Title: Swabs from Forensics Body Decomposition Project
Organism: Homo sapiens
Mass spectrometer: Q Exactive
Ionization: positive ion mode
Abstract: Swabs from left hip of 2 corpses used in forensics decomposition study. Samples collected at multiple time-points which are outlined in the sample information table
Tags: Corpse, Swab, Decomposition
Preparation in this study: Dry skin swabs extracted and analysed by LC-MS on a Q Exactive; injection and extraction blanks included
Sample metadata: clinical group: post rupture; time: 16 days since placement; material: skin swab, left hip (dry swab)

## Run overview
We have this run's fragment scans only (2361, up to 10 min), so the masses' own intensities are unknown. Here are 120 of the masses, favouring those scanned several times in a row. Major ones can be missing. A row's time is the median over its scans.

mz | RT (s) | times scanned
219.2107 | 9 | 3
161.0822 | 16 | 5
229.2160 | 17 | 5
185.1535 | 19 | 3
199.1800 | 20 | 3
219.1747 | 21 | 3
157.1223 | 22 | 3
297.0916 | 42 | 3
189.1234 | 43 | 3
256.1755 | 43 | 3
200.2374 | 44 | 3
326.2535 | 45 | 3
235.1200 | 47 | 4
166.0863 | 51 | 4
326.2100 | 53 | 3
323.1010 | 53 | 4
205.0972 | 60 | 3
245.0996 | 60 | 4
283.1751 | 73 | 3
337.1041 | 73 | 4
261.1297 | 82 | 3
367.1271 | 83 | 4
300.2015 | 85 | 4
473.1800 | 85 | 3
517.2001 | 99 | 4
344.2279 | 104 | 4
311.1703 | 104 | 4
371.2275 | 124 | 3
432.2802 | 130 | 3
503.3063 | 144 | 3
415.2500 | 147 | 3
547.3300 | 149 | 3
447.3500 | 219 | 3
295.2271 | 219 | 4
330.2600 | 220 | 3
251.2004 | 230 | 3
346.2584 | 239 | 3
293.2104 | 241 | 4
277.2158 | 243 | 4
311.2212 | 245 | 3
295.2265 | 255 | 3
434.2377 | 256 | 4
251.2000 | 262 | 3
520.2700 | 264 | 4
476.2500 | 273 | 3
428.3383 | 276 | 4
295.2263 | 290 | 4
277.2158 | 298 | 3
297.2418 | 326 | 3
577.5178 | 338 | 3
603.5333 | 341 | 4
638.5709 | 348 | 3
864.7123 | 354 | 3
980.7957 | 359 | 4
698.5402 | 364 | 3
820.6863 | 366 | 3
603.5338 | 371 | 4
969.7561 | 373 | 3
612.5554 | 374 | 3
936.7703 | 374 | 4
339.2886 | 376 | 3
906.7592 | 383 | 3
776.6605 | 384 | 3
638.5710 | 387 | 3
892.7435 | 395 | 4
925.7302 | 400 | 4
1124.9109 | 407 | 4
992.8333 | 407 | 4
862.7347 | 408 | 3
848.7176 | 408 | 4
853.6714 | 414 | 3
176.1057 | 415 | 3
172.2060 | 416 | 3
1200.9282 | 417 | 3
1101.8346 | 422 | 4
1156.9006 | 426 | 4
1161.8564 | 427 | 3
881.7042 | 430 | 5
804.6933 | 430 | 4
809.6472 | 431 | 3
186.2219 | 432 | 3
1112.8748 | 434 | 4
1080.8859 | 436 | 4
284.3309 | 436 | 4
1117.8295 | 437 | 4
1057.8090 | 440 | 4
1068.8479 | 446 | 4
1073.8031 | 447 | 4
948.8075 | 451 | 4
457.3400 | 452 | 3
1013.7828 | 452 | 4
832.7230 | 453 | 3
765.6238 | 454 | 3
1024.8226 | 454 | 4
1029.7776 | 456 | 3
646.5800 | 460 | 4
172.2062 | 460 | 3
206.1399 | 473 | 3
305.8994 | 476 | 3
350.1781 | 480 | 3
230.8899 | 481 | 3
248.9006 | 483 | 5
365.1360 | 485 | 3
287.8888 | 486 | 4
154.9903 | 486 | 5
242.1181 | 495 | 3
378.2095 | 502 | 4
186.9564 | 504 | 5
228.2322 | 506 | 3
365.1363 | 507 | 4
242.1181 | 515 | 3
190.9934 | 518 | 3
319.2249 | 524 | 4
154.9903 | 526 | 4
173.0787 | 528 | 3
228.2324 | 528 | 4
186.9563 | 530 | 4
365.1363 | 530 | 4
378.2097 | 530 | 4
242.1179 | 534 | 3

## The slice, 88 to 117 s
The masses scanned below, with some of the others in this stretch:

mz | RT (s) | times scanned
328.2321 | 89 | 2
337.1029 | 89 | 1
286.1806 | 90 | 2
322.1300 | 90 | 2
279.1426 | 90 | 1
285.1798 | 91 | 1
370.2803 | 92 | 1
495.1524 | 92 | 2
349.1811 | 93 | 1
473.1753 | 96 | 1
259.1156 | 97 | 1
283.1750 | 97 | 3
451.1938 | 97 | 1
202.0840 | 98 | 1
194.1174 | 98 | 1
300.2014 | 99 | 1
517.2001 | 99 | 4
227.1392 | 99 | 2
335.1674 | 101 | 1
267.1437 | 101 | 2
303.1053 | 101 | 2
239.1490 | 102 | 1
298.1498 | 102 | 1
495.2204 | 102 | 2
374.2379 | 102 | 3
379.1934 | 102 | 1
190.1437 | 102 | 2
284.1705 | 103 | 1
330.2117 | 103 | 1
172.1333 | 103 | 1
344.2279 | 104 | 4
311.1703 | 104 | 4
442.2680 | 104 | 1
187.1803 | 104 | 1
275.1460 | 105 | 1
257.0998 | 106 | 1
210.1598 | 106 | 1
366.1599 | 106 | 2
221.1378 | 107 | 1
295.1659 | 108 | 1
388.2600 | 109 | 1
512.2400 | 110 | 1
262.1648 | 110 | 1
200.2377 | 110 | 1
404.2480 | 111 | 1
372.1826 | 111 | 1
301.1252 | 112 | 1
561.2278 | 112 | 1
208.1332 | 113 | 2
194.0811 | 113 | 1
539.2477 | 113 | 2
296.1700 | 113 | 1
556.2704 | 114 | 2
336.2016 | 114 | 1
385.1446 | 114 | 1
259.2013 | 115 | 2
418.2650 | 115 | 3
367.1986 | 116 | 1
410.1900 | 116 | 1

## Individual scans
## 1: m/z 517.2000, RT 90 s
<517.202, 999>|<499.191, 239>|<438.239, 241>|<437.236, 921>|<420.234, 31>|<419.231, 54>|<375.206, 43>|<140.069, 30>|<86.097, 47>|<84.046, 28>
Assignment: Precursor loses H2O to 499.191, HPO3 to 437.236. Fragments with one fitting formula: 86.097 C5H12N+.

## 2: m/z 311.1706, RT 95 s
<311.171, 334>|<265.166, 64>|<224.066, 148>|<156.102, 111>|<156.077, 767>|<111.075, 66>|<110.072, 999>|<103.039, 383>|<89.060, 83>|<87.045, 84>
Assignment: Likely formula C14H22N4O4 ([M+H]+, ion C14H23N4O4+). Confidence 0.97.
Chance of each structure for C14H22N4O4 [M+H]+:
  CC(C)CCNC(=O)CC(=O)NC(Cc1cnc[nH]1)C(=O)O (in silico), p=5%
  CCCCCNC(=O)CC(=O)NC(Cc1cnc[nH]1)C(=O)O (in silico), p=5%
  other, p=90%

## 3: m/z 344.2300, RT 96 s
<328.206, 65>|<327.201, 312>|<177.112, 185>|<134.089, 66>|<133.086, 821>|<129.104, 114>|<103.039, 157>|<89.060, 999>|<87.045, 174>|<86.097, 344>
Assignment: Ion formula C14H34NO8+; adduct and structure open. Confidence 1.00.

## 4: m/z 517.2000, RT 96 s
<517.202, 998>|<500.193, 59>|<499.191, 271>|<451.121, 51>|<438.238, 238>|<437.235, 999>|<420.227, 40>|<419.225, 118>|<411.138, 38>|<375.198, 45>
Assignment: Likely formula C18H39O13P ([M+Na]+, ion C18H39NaO13P+). Confidence 0.89.
Chance of each structure for C18H39O13P [M+Na]+:
  O=P(O)(O)OCCOCCOCCOCCOCCOCCOCCOCCOCCO (in silico), p=16%
  other, p=84%

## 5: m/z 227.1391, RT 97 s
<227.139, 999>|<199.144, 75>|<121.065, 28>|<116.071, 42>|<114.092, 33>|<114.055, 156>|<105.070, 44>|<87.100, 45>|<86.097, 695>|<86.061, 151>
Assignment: Likely formula C11H18N2O3 ([M+H]+, ion C11H19N2O3+). Confidence 0.93. Likely class: Carboxylic acids and derivatives.
Chance of each structure for C11H18N2O3 [M+H]+:
  CCC(C)C1NC(=O)C2C(O)CCN2C1=O, p=6%
  CCC(C)C1NC(=O)C2CC(O)CN2C1=O, p=5%
  cyclo(L-Leu-L-4-Hyp), CC(C)CC1NC(=O)C2CC(O)CN2C1=O, p=5%
  CC(C)CC1NC(=O)C2C(O)CCN2C1=O, p=4%
  CCC(C)C1NC(=O)C2CCC(O)N2C1=O, p=3%
  other, p=77%

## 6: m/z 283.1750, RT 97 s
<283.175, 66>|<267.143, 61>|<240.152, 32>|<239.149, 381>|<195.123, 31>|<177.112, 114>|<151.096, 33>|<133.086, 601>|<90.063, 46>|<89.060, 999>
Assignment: [M+H]+, C12H26O7, OCCOCCOCCOCCOCCOCCO, Hexaethylene glycol [level 2]

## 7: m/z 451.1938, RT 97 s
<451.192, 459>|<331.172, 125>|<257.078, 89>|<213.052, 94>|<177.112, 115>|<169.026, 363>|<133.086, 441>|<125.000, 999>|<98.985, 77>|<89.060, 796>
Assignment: Likely formula C16H35O12P ([M+H]+, ion C16H36O12P+). Confidence 0.92.
Chance of each structure for C16H35O12P [M+H]+:
  O=P(O)(O)OCCOCCOCCOCCOCCOCCOCCOCCO (in silico), p=10%
  O=P(O)(OCCOCCOCCOCCO)OCCOCCOCCOCCO (in silico), p=6%
  other, p=84%

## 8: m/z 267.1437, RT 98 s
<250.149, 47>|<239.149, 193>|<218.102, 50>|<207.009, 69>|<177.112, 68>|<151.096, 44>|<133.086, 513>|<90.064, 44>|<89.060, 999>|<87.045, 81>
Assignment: Likely formula C11H22O7 ([M+H]+, ion C11H23O7+). Confidence 0.92.
Chance of each structure for C11H22O7 [M+H]+:
  O=COCCOCCOCCOCCOCCO (in silico), p=11%
  other, p=89%

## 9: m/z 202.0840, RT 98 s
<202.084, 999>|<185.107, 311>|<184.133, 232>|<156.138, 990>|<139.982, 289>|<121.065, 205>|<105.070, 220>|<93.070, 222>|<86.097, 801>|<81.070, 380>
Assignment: Fragments with one fitting formula: 105.070 C8H9+, 93.070 C7H9+, 81.070 C6H9+.

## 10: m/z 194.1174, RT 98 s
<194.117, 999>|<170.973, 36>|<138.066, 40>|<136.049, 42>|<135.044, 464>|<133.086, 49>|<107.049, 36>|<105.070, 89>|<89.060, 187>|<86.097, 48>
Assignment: Ion formula C11H16NO2+; adduct and structure open. Confidence 0.99.

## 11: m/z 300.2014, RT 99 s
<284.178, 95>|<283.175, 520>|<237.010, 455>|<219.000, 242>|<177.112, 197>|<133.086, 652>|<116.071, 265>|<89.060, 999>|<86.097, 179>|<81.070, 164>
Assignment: Appears at about the same time as scan 6, and the two masses fit one molecule, C12H26O7, as [M+H]+ there and [M+NH4]+ here. The ion is then C12H30NO7+.

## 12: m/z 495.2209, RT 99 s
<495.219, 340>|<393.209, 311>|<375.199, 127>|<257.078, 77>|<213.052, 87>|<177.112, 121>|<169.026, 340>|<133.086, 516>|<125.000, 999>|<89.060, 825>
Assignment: Likely formula C18H39O13P ([M+H]+, ion C18H40O13P+). Confidence 0.97.
Chance of each structure for C18H39O13P [M+H]+:
  O=P(O)(O)OCCOCCOCCOCCOCCOCCOCCOCCOCCO (in silico), p=19%
  tris[2-[2-(2-hydroxyethoxy)ethoxy]ethyl] phosphate, O=P(OCCOCCOCCO)(OCCOCCOCCO)OCCOCCOCCO, p=5%
  other, p=76%

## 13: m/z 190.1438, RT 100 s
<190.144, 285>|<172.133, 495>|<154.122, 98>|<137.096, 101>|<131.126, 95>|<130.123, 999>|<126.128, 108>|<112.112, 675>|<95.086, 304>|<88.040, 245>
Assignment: Likely formula C9H19NO3 ([M+H]+, ion C9H20NO3+). Confidence 1.00. Likely class: Carboxylic acids and derivatives.
Chance of each structure for C9H19NO3 [M+H]+:
  CCCCCC(O)C(N)CC(=O)O (in silico), p=13%
  other, p=87%

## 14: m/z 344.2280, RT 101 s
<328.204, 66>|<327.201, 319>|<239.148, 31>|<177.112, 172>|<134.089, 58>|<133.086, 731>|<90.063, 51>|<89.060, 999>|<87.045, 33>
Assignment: [M+NH4]+ of C14H30O8, probably heptaethylene glycol, OCCOCCOCCOCCOCCOCCOCCO. Confidence 0.82.
Chance of each structure for C14H30O8 [M+NH4]+:
  heptaethylene glycol, OCCOCCOCCOCCOCCOCCOCCO, p=82%
  other, p=18%

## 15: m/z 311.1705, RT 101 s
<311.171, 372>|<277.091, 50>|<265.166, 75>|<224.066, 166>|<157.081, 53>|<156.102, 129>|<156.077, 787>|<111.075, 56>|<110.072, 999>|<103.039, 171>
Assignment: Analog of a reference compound (CCCCC(=O)NC(Cc1c[nH]cn1)C(=O)O); mass difference +71.0371, +C3H5NO. Ion C14H23N4O4+, neutral C14H22N4O4. The scaffold is a hypothesis.

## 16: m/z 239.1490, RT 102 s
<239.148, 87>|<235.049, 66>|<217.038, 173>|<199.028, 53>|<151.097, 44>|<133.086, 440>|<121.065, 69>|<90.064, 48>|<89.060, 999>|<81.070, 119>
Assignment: [M+H]+ of C10H22O6; a weak lead is pentaethylene glycol, OCCOCCOCCOCCOCCO or something close to it. Confidence 0.58.
Chance of each structure for C10H22O6 [M+H]+:
  pentaethylene glycol, OCCOCCOCCOCCOCCO, p=45%
  2-[2-[1-[2-(2-hydroxyethoxy)ethoxy]ethoxy]ethoxy]ethanol, CC(OCCOCCO)OCCOCCO, p=3%
  other, p=52%

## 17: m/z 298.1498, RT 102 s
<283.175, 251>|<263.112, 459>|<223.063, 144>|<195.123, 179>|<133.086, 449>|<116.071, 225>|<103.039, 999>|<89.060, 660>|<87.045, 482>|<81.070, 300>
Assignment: Ranked ion formulas (unconfirmed): C11H24NO8+ 0.80. Fragments with one fitting formula: 116.071 C5H10NO2+, 103.039 C4H7O3+, 89.060 C4H9O2+, 87.045 C4H7O2+, 81.070 C6H9+. Possible markers: 89.060 (polyethylene glycol unit).

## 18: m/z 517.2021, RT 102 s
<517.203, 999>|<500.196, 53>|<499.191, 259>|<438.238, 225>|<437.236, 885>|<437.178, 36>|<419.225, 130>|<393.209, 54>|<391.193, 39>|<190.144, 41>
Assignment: Likely formula C18H39O13P ([M+Na]+, ion C18H39NaO13P+). Confidence 0.88.
Chance of each structure for C18H39O13P [M+Na]+:
  O=P(O)(O)OCCOCCOCCOCCOCCOCCOCCOCCOCCO (in silico), p=16%
  other, p=84%

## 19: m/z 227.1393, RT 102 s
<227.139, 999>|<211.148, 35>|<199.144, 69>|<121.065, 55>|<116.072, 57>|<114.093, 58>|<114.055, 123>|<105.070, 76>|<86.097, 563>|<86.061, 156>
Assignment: Likely formula C11H18N2O3 ([M+H]+, ion C11H19N2O3+). Confidence 0.92. Likely class: Carboxylic acids and derivatives.
Chance of each structure for C11H18N2O3 [M+H]+:
  CC(C)CC1NC(=O)C2C(O)CCN2C1=O, p=25%
  cyclo(L-Leu-L-4-Hyp), CC(C)CC1NC(=O)C2CC(O)CN2C1=O, p=15%
  CCC(C)C1NC(=O)C2CC(O)CN2C1=O, p=6%
  CCC(C)C1NC(=O)C2C(O)CCN2C1=O, p=5%
  CC(C)CC1N=C(O)C2CCC(O)N2C1=O, p=5%
  other, p=44%

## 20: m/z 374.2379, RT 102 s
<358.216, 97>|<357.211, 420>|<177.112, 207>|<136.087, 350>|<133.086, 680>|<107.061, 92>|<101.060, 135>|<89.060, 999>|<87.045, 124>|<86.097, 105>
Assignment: Likely formula C15H32O9 ([M+NH4]+, ion C15H36NO9+). Confidence 0.95.

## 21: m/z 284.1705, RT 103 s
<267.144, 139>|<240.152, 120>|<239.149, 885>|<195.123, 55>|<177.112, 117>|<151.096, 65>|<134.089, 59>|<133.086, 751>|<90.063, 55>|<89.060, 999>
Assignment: Elutes with scan 8, and together they fit one molecule, C11H22O7, as [M+H]+ there and [M+NH4]+ here. So this ion is probably C11H26NO7+.
Chance of each structure for C11H22O7 [M+NH4]+:
  O=COCCOCCOCCOCCOCCO (in silico), p=21%
  other, p=79%

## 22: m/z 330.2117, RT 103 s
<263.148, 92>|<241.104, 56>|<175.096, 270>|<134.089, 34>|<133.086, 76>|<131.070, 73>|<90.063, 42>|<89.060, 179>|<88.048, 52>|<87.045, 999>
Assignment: Fragments with one fitting formula: 89.060 C4H9O2+, 87.045 C4H7O2+. Possible markers: 89.060 (polyethylene glycol unit).

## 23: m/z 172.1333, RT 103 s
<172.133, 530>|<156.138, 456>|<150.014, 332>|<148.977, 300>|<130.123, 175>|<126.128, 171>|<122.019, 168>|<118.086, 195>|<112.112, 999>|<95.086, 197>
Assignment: Elutes with scan 13, and together they fit one molecule, C9H19NO3, as [M+H]+ there and [M+H-H2O]+ here. That would make the ion C9H18NO2+.

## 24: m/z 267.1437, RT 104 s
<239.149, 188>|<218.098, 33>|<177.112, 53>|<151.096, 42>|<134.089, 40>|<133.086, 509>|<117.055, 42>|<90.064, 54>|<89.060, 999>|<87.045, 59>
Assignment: Likely formula C11H22O7 ([M+H]+, ion C11H23O7+). Confidence 0.94.
Chance of each structure for C11H22O7 [M+H]+:
  O=COCCOCCOCCOCCOCCO (in silico), p=11%
  other, p=89%

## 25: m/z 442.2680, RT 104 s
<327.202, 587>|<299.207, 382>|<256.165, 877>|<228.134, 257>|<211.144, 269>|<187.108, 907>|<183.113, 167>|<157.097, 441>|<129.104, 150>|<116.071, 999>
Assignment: Fragments with one fitting formula: 116.071 C5H10NO2+.

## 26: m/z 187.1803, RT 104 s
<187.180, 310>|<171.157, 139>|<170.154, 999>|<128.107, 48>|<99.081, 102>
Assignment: Likely formula C10H22N2O ([M+H]+, ion C10H23N2O+). Confidence 0.98.

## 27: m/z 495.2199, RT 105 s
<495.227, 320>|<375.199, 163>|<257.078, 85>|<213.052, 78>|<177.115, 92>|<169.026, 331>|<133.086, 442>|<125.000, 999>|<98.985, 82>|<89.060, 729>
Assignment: Likely formula C18H39O13P ([M+H]+, ion C18H40O13P+). Confidence 0.98.
Chance of each structure for C18H39O13P [M+H]+:
  O=P(O)(O)OCCOCCOCCOCCOCCOCCOCCOCCOCCO (in silico), p=19%
  tris[2-[2-(2-hydroxyethoxy)ethoxy]ethyl] phosphate, O=P(OCCOCCOCCO)(OCCOCCOCCO)OCCOCCOCCO, p=5%
  other, p=76%

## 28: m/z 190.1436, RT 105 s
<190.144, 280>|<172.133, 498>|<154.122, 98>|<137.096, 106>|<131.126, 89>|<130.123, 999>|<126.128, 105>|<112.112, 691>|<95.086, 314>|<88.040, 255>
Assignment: Likely formula C9H19NO3 ([M+H]+, ion C9H20NO3+). Confidence 0.99. Likely class: Carboxylic acids and derivatives.
Chance of each structure for C9H19NO3 [M+H]+:
  CCCCCC(O)C(N)CC(=O)O (in silico), p=13%
  other, p=87%

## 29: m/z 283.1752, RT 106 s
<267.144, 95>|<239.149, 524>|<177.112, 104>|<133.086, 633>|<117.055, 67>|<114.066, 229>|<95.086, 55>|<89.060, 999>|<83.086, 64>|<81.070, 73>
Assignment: C12H26O7, [M+H]+: Hexaethylene glycol or an isomer (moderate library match). O(CCOCCO)CCOCCOCCOCCO

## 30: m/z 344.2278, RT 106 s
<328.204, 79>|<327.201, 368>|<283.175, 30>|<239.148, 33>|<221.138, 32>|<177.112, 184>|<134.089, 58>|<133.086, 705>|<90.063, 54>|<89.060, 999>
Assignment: [M+NH4]+ of C14H30O8, probably heptaethylene glycol, OCCOCCOCCOCCOCCOCCOCCO. Confidence 0.82.
Chance of each structure for C14H30O8 [M+NH4]+:
  heptaethylene glycol, OCCOCCOCCOCCOCCOCCOCCO, p=82%
  other, p=18%

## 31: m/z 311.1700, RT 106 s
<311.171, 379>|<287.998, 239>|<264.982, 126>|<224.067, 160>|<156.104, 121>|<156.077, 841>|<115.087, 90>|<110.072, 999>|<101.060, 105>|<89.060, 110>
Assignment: Likely formula C14H22N4O4 ([M+H]+, ion C14H23N4O4+). Confidence 0.94.
Chance of each structure for C14H22N4O4 [M+H]+:
  CC(C)CCNC(=O)CC(=O)NC(Cc1cnc[nH]1)C(=O)O (in silico), p=5%
  CCCCCNC(=O)CC(=O)NC(Cc1cnc[nH]1)C(=O)O (in silico), p=5%
  other, p=90%

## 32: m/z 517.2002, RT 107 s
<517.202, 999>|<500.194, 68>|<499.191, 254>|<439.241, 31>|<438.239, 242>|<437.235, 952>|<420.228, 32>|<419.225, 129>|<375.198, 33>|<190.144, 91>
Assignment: Likely formula C18H39O13P ([M+Na]+, ion C18H39NaO13P+). Confidence 0.89.
Chance of each structure for C18H39O13P [M+Na]+:
  O=P(O)(O)OCCOCCOCCOCCOCCOCCOCCOCCOCCO (in silico), p=16%
  other, p=84%

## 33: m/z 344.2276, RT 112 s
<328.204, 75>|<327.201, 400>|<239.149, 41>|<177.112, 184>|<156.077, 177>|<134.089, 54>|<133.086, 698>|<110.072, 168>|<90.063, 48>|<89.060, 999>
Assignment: [M+NH4]+ of C14H30O8, probably heptaethylene glycol, OCCOCCOCCOCCOCCOCCOCCO. Confidence 0.81.
Chance of each structure for C14H30O8 [M+NH4]+:
  heptaethylene glycol, OCCOCCOCCOCCOCCOCCOCCO, p=81%
  other, p=19%

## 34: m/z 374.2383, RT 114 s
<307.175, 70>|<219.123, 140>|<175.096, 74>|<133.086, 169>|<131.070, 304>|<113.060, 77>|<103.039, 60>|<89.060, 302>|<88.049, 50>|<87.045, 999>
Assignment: Tentative composition C15H36NO9+. Confidence 0.66.
Chance of each structure for C15H32O9 [M+NH4]+:
  COC(O)COCCOCCOCCOCCOCCOCCO, p=41%
  other, p=59%

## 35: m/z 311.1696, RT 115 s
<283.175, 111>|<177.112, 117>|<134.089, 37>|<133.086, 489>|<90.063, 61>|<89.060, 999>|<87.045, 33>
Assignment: [M+H]+ of C13H26O8, probably O=COCCOCCOCCOCCOCCOCCO. Confidence 0.70.
Chance of each structure for C13H26O8 [M+H]+:
  O=COCCOCCOCCOCCOCCOCCO, p=70%
  other, p=30%

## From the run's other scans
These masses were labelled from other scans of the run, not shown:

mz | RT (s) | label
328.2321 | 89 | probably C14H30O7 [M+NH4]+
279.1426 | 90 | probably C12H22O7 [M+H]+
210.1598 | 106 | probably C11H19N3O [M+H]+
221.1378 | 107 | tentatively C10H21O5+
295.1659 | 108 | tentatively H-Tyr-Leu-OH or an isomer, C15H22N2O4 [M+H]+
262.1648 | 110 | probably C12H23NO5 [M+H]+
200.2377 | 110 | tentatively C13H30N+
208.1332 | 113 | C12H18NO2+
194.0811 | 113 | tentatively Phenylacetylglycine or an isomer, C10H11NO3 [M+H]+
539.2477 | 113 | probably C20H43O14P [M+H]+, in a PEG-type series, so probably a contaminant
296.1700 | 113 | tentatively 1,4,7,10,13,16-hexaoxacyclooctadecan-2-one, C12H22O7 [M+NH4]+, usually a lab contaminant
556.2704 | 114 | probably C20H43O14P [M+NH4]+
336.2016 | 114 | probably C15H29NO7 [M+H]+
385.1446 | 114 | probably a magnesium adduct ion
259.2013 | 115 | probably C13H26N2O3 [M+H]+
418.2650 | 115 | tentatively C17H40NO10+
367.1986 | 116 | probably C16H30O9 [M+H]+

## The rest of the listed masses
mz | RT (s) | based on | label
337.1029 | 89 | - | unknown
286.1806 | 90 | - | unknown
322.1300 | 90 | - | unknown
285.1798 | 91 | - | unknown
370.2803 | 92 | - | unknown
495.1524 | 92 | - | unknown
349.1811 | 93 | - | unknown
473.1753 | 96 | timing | probably [M+Na]+ of the molecule that gives 451.1938 (C16H35O12P), in a PEG-type series, so probably a contaminant
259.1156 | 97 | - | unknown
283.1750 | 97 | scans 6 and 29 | putatively Hexaethylene glycol, C12H26O7 [M+H]+, usually a lab contaminant
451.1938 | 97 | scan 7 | probably C16H35O12P [M+H]+, in a PEG-type series, so probably a contaminant
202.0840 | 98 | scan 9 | unknown
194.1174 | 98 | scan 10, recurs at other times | C11H16NO2+ (perhaps background, or a peak's tail)
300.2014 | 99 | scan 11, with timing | probably [M+NH4]+ of the molecule that gives 283.1750 (putatively Hexaethylene glycol), usually a lab contaminant
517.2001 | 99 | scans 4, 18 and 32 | probably C18H39O13P [M+Na]+
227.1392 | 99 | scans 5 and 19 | probably C11H18N2O3 [M+H]+
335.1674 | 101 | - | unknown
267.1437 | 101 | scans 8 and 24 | probably C11H22O7 [M+H]+
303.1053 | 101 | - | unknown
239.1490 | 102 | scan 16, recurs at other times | tentatively pentaethylene glycol or an isomer, C10H22O6 [M+H]+, usually a lab contaminant (perhaps background, or a peak's tail)
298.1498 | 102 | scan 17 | unknown
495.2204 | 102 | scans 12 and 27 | probably C18H39O13P [M+H]+, in a PEG-type series, so probably a contaminant
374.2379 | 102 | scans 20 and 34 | probably C15H32O9 [M+NH4]+
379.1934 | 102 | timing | probably [M+Na]+ of the molecule that gives 374.2379 (C15H32O9)
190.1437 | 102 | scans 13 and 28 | probably C9H19NO3 [M+H]+
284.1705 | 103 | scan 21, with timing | probably [M+NH4]+ of the molecule that gives 267.1437 (C11H22O7)
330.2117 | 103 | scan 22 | unknown
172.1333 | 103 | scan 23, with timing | probably [M+H-H2O]+ of the molecule that gives 190.1437 (C9H19NO3)
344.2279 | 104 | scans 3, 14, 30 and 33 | likely heptaethylene glycol, C14H30O8 [M+NH4]+, usually a lab contaminant
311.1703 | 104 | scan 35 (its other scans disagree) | likely O=COCCOCCOCCOCCOCCOCCO, C13H26O8 [M+H]+, usually a lab contaminant
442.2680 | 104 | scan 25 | unknown
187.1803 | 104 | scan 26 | probably C10H22N2O [M+H]+
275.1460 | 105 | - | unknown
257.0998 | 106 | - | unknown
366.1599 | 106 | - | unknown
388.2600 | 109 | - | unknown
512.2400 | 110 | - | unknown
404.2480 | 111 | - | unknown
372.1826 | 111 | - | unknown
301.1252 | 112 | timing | probably [M+Na]+ of the molecule that gives 296.1700 (tentatively 1,4,7,10,13,16-hexaoxacyclooctadecan-2-one), usually a lab contaminant
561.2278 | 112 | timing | probably [M+Na]+ of the molecule that gives 539.2477 (C20H43O14P), in a PEG-type series, so probably a contaminant
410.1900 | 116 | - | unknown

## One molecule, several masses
- At 97 s, 2 masses probably come from one molecule, putatively Hexaethylene glycol (C12H26O7), usually a lab contaminant: 283.1750 [M+H]+ and 300.2014 [M+NH4]+.
- At 97 s, 2 masses probably come from one molecule, C16H35O12P, in a PEG-type series, so probably a contaminant: 451.1938 [M+H]+ and 473.1753 [M+Na]+.
- At 101 s, 2 masses probably come from one molecule, C11H22O7: 267.1437 [M+H]+ and 284.1705 [M+NH4]+.
- At 102 s, 2 masses probably come from one molecule, C15H32O9: 374.2379 [M+NH4]+ and 379.1934 [M+Na]+.
- At 102 s, 2 masses probably come from one molecule, C9H19NO3: 190.1437 [M+H]+ and 172.1333 [M+H-H2O]+.
- At 113 s, 2 masses probably come from one molecule, C20H43O14P, in a PEG-type series, so probably a contaminant: 539.2477 [M+H]+ and 561.2278 [M+Na]+.
- At 113 s, 2 masses probably come from one molecule, tentatively 1,4,7,10,13,16-hexaoxacyclooctadecan-2-one (C12H22O7), usually a lab contaminant: 296.1700 [M+NH4]+ and 301.1252 [M+Na]+.